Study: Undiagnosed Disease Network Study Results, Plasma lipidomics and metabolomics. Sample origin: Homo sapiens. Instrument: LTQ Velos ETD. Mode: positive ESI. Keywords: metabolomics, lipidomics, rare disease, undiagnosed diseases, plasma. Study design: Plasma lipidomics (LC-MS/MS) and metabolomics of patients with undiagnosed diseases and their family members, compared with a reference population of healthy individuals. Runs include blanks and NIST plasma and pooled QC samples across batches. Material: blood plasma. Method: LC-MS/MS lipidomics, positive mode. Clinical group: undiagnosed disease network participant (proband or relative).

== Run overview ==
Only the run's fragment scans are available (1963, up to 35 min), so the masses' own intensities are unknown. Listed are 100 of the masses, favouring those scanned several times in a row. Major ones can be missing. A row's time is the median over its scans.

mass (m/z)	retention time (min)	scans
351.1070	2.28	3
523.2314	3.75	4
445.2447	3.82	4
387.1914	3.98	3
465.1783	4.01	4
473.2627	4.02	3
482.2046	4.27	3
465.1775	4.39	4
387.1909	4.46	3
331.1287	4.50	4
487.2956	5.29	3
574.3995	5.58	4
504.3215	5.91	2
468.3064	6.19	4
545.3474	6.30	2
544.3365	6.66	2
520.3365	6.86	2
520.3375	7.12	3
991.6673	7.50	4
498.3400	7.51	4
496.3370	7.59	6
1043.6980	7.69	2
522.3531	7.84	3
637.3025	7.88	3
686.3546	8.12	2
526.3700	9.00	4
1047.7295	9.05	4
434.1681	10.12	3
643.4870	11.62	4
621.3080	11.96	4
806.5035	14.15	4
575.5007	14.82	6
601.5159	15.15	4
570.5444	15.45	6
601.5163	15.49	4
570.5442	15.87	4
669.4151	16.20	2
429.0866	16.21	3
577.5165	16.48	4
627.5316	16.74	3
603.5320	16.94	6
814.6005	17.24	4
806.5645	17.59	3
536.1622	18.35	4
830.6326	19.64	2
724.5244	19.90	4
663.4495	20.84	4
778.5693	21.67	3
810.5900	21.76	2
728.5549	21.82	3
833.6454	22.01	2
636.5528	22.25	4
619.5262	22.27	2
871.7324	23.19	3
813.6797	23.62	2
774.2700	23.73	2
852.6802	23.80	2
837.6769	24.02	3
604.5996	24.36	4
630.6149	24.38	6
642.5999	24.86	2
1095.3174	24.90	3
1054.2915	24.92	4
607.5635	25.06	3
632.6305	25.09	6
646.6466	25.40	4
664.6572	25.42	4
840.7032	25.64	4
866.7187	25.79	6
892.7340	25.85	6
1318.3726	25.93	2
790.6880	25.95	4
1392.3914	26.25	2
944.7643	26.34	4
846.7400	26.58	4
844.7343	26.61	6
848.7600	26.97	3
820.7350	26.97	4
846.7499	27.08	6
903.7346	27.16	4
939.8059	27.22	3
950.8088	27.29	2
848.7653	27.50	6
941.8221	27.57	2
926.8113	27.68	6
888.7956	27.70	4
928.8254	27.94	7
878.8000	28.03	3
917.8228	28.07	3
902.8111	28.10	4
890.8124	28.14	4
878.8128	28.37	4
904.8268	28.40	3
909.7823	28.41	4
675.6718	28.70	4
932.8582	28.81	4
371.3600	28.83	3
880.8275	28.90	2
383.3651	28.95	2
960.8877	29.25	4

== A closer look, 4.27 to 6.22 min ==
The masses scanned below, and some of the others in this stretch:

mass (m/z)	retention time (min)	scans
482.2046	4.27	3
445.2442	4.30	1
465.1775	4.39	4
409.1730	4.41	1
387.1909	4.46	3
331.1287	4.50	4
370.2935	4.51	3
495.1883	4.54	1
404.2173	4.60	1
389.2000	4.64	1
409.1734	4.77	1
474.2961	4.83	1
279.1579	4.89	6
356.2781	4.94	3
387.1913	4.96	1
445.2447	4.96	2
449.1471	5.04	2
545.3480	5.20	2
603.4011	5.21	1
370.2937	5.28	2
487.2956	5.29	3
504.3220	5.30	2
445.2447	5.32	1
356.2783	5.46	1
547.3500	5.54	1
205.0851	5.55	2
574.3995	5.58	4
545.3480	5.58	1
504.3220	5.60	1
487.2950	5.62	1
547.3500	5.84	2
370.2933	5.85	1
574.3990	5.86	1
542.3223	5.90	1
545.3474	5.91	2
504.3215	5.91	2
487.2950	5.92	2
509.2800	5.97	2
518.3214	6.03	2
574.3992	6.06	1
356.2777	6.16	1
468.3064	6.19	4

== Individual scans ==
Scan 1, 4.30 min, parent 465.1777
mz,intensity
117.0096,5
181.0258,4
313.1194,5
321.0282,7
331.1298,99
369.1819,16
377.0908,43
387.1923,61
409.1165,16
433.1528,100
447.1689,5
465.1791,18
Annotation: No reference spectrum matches. Formula candidates: C20H35O8P2+ 0.64. Top candidate: [M+H]+ of C20H34O8P2. If C20H35O8P2+: assigned product ions: 447.1689 C20H33O7P2+, 433.1528 C19H31O7P2+, 409.1165 C16H27O8P2+, 377.0908 C15H23O7P2+, 369.1819 C19H30O5P+, 321.0282 C11H15O7P2+, 313.1194 C15H22O5P+, 181.0258 C5H10O5P+. Losses from the precursor: CH4O to 433.1528, C4H8 to 409.1165.

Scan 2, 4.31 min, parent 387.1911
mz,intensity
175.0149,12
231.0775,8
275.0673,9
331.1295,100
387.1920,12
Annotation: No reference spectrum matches. Formula candidates: C19H32O6P+ 0.56; C24H28NaO3+ 0.09. If C19H32O6P+: assigned product ions: 331.1295 C15H24O6P+, 275.0673 C11H16O6P+, 231.0775 C10H16O4P+, 175.0149 C6H8O4P+. Losses from the precursor: C4H8 to 331.1295.

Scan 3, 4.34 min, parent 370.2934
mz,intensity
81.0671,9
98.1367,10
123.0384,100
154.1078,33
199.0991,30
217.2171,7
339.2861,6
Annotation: Tentative composition C21H40NO4+. A better scan would help confirm this.

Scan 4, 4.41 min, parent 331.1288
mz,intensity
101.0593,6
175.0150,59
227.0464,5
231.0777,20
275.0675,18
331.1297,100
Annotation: Tentative composition C15H24O6P+. (p = 0.50).
Annotated peaks:
- 101.0593 C5H9O2+
- 175.0150 C6H8O4P+
- 227.0464 C10H12O4P+
- 231.0777 C10H16O4P+
- 275.0675 C11H16O6P+ (loss of C4H8)
- 331.1297 C15H24O6P+ (precursor)
Possible structures for C15H23O6P [M+H]+ (probability):
- CCCCOP(=O)(OCC1(CO)COC1)Oc1ccccc1 (in silico), p=15%
- other, p=85%

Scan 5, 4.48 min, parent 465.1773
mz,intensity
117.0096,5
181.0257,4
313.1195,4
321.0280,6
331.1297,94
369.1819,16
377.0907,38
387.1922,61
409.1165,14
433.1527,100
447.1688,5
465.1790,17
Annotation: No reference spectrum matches. Formula candidates: C20H35O8P2+ 0.68. Top candidate: [M+H]+ of C20H34O8P2. If C20H35O8P2+: fragment formulas: 447.1688 C20H33O7P2+, 433.1527 C19H31O7P2+, 409.1165 C16H27O8P2+, 377.0907 C15H23O7P2+, 369.1819 C19H30O5P+, 321.0280 C11H15O7P2+, 313.1195 C15H22O5P+, 181.0257 C5H10O5P+. Losses from the precursor: CH4O to 433.1527, C4H8 to 409.1165.

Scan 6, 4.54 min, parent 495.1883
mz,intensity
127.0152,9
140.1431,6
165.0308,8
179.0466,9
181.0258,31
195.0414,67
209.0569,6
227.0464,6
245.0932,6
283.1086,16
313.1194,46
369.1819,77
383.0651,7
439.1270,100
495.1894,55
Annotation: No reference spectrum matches. Formula candidates: C21H37O9P2+ 0.70. Top candidate: [M+H]+ of C21H36O9P2. If C21H37O9P2+: assigned ions: 439.1270 C17H29O9P2+, 383.0651 C13H21O9P2+, 369.1819 C19H30O5P+, 313.1194 C15H22O5P+, 283.1086 C14H20O4P+, 245.0932 C11H18O4P+, 227.0464 C10H12O4P+, 209.0569 C7H14O5P+, 195.0414 C6H12O5P+, 181.0258 C5H10O5P+, 179.0466 C6H12O4P+, 165.0308 C5H10O4P+, 127.0152 C2H8O4P+. Losses from the precursor: C4H8 to 439.1270.

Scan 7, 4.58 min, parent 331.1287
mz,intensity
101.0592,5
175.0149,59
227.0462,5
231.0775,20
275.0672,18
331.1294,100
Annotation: Tentative composition C15H24O6P+. (p = 0.50).
Annotated peaks:
- 101.0592 C5H9O2+
- 175.0149 C6H8O4P+
- 227.0462 C10H12O4P+
- 231.0775 C10H16O4P+
- 275.0672 C11H16O6P+ (loss of C4H8)
- 331.1294 C15H24O6P+ (precursor)
Possible structures for C15H23O6P [M+H]+ (probability):
- CCCCOP(=O)(OCC1(CO)COC1)Oc1ccccc1 (in silico), p=15%
- other, p=85%

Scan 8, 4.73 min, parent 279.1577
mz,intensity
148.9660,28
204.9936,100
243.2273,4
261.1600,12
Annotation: Ion formula C16H23O4+; adduct and structure open. A better scan would help confirm this. Some main peaks are unassigned, so the spectrum may be mixed.

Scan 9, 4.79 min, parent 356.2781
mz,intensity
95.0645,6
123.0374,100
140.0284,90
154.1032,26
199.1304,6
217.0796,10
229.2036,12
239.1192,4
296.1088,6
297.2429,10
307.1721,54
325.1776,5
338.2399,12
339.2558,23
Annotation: Tentative composition C20H38NO4+. A better scan would help confirm this. Some main peaks are unassigned, so the spectrum may be mixed.

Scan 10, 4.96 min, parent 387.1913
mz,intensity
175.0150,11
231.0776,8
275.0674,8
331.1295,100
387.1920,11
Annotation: Tentative composition C21H27N2O5+. Another ion of the same compound would help confirm this.

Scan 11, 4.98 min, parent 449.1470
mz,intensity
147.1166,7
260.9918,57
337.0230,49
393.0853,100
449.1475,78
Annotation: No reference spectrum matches. Formula candidates: C19H31O8P2+ 0.16; C24H27NaO5P+ 0.08. Losses from the precursor: C4H8 to 393.0853. By mass alone: 147.1166 C11H15+.

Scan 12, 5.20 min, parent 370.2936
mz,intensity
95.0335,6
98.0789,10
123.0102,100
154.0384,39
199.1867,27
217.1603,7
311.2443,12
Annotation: Ion formula C21H40NO4+; adduct and structure open. A better scan would help confirm this. Some main peaks are unassigned, so the spectrum may be mixed.

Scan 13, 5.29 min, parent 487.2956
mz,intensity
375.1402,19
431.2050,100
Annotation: Ion formula C29H44O4P+; adduct and structure open. A better scan would help confirm this. Some main peaks are unassigned, so the spectrum may be mixed.

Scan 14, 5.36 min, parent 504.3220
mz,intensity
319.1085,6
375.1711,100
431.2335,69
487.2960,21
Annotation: Tentative composition C29H47NO4P+. (p = 0.59).
Annotated peaks:
- 319.1085 C17H20O4P+
- 375.1711 C21H28O4P+
- 431.2335 C25H36O4P+ (loss of C4H11N)
- 487.2960 C29H44O4P+ (loss of NH3)
Possible structures for C29H43O4P [M+NH4]+ (probability):
- CC(C)(C)c1cc2c(c(C(C)(C)C)c1)OP(=O)(O)Oc1c(cc(C(C)(C)C)cc1C(C)(C)C)C2, p=47%
- other, p=53%

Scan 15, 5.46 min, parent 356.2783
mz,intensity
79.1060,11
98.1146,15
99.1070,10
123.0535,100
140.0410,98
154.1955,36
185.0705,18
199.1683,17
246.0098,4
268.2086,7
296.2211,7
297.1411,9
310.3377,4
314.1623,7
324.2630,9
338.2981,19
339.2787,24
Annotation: Tentative composition C20H38NO4+. A better scan would help confirm this.

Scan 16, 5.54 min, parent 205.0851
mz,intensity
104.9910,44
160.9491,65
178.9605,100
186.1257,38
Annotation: Tentative composition C12H13O3+. A better scan would help confirm this.

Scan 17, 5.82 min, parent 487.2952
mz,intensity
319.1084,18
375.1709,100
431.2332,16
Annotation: Tentatively CC(C)(C)c1cc2c(c(C(C)(C)C)c1)OP(=O)(O)Oc1c(cc(C(C)(C)C)cc1C(C)(C)C)C2 (C29H43O4P, [M+H]+). (p = 0.54). Class: Organic phosphoric acids and derivatives.
Annotated peaks:
- 319.1084 C17H20O4P+
- 375.1709 C21H28O4P+
- 431.2332 C25H36O4P+ (loss of C4H8)
Possible structures for C29H43O4P [M+H]+ (probability):
- CC(C)(C)c1cc2c(c(C(C)(C)C)c1)OP(=O)(O)Oc1c(cc(C(C)(C)C)cc1C(C)(C)C)C2, p=54%
- CC(C)(C)c1ccc2c(C(C)(C)C)c1Cc1c(C(C)(C)C)ccc(c1C(C)(C)C)OP(=O)(O)O2, p=4%
- COP1(=O)Oc2c(cc(C(C)(C)C)cc2C(C)(C)C)-c2cc(C(C)(C)C)cc(C(C)(C)C)c2O1, p=4%
- CC(C)(C)c1cc2c(c(C(C)(C)C)c1)Cc1c(cc(C(C)(C)C)cc1C(C)(C)C)OP(=O)(O)O2, p=4%
- other, p=34%

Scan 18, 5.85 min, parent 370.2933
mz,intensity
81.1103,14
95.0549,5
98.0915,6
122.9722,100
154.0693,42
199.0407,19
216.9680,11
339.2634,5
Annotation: Tentative composition C21H40NO4+. A better scan would help confirm this. Some main peaks are unassigned, so the spectrum may be mixed.

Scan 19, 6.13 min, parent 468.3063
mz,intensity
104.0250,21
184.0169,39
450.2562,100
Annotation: Ion formula C22H47NO7P+; adduct and structure open. A better scan would help confirm this. Some main peaks are unassigned, so the spectrum may be mixed.

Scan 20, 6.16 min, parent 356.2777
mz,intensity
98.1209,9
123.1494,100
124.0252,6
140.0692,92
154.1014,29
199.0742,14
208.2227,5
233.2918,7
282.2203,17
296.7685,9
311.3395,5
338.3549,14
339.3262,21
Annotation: Tentative composition C20H38NO4+.

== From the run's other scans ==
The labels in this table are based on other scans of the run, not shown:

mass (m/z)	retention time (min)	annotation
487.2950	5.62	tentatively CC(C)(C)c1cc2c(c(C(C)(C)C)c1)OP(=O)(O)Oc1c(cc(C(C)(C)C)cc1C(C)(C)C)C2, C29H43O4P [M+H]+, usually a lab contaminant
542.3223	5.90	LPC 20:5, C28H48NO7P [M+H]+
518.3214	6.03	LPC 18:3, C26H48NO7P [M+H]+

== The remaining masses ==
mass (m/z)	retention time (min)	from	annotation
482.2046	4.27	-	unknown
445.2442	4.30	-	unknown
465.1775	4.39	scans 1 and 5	unknown
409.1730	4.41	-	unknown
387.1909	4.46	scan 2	unknown
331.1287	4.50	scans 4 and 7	tentatively C15H24O6P+
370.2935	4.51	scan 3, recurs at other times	tentatively C21H40NO4+ (perhaps background, or a peak's tail)
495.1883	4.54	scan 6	unknown
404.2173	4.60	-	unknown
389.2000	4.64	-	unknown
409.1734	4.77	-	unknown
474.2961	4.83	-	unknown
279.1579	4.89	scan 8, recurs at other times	probably C16H23O4+ (the spectrum may be mixed) (perhaps background, or a peak's tail)
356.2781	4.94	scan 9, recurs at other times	tentatively C20H38NO4+ (the spectrum may be mixed) (perhaps background, or a peak's tail)
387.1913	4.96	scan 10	tentatively C21H27N2O5+
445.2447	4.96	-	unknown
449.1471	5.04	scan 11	unknown
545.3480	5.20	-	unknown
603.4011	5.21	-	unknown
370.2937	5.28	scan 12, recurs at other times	probably C21H40NO4+ (the spectrum may be mixed) (perhaps background, or a peak's tail)
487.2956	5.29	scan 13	probably C29H44O4P+ (the spectrum may be mixed)
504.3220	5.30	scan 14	tentatively C29H47NO4P+
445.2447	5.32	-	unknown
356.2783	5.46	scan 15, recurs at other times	tentatively C20H38NO4+ (perhaps background, or a peak's tail)
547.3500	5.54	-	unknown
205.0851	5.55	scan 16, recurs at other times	tentatively C12H13O3+ (perhaps background, or a peak's tail)
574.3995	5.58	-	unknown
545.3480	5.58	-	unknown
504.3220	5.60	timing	probably [M+NH4]+ of the molecule that gives 487.2950 (C29H43O4P), usually a lab contaminant
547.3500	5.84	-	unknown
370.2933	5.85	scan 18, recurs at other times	tentatively C21H40NO4+ (the spectrum may be mixed) (perhaps background, or a peak's tail)
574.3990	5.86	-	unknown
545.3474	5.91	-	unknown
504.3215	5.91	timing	probably [M+NH4]+ of the molecule that gives 487.2950 (C29H43O4P), usually a lab contaminant
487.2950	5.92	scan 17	tentatively CC(C)(C)c1cc2c(c(C(C)(C)C)c1)OP(=O)(O)Oc1c(cc(C(C)(C)C)cc1C(C)(C)C)C2, C29H43O4P [M+H]+, usually a lab contaminant
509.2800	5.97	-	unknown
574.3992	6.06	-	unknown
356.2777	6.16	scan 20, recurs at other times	tentatively C20H38NO4+ (perhaps background, or a peak's tail)
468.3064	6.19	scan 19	probably C22H47NO7P+ (the spectrum may be mixed)

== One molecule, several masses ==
- At 5.62 min, 2 masses probably come from one molecule, tentatively CC(C)(C)c1cc2c(c(C(C)(C)C)c1)OP(=O)(O)Oc1c(cc(C(C)(C)C)cc1C(C)(C)C)C2 (C29H43O4P), usually a lab contaminant: 487.2950 [M+H]+ and 504.3220 [M+NH4]+.
- At 5.92 min, 2 masses probably come from one molecule, tentatively CC(C)(C)c1cc2c(c(C(C)(C)C)c1)OP(=O)(O)Oc1c(cc(C(C)(C)C)cc1C(C)(C)C)C2 (C29H43O4P), usually a lab contaminant: 487.2950 [M+H]+ and 504.3215 [M+NH4]+.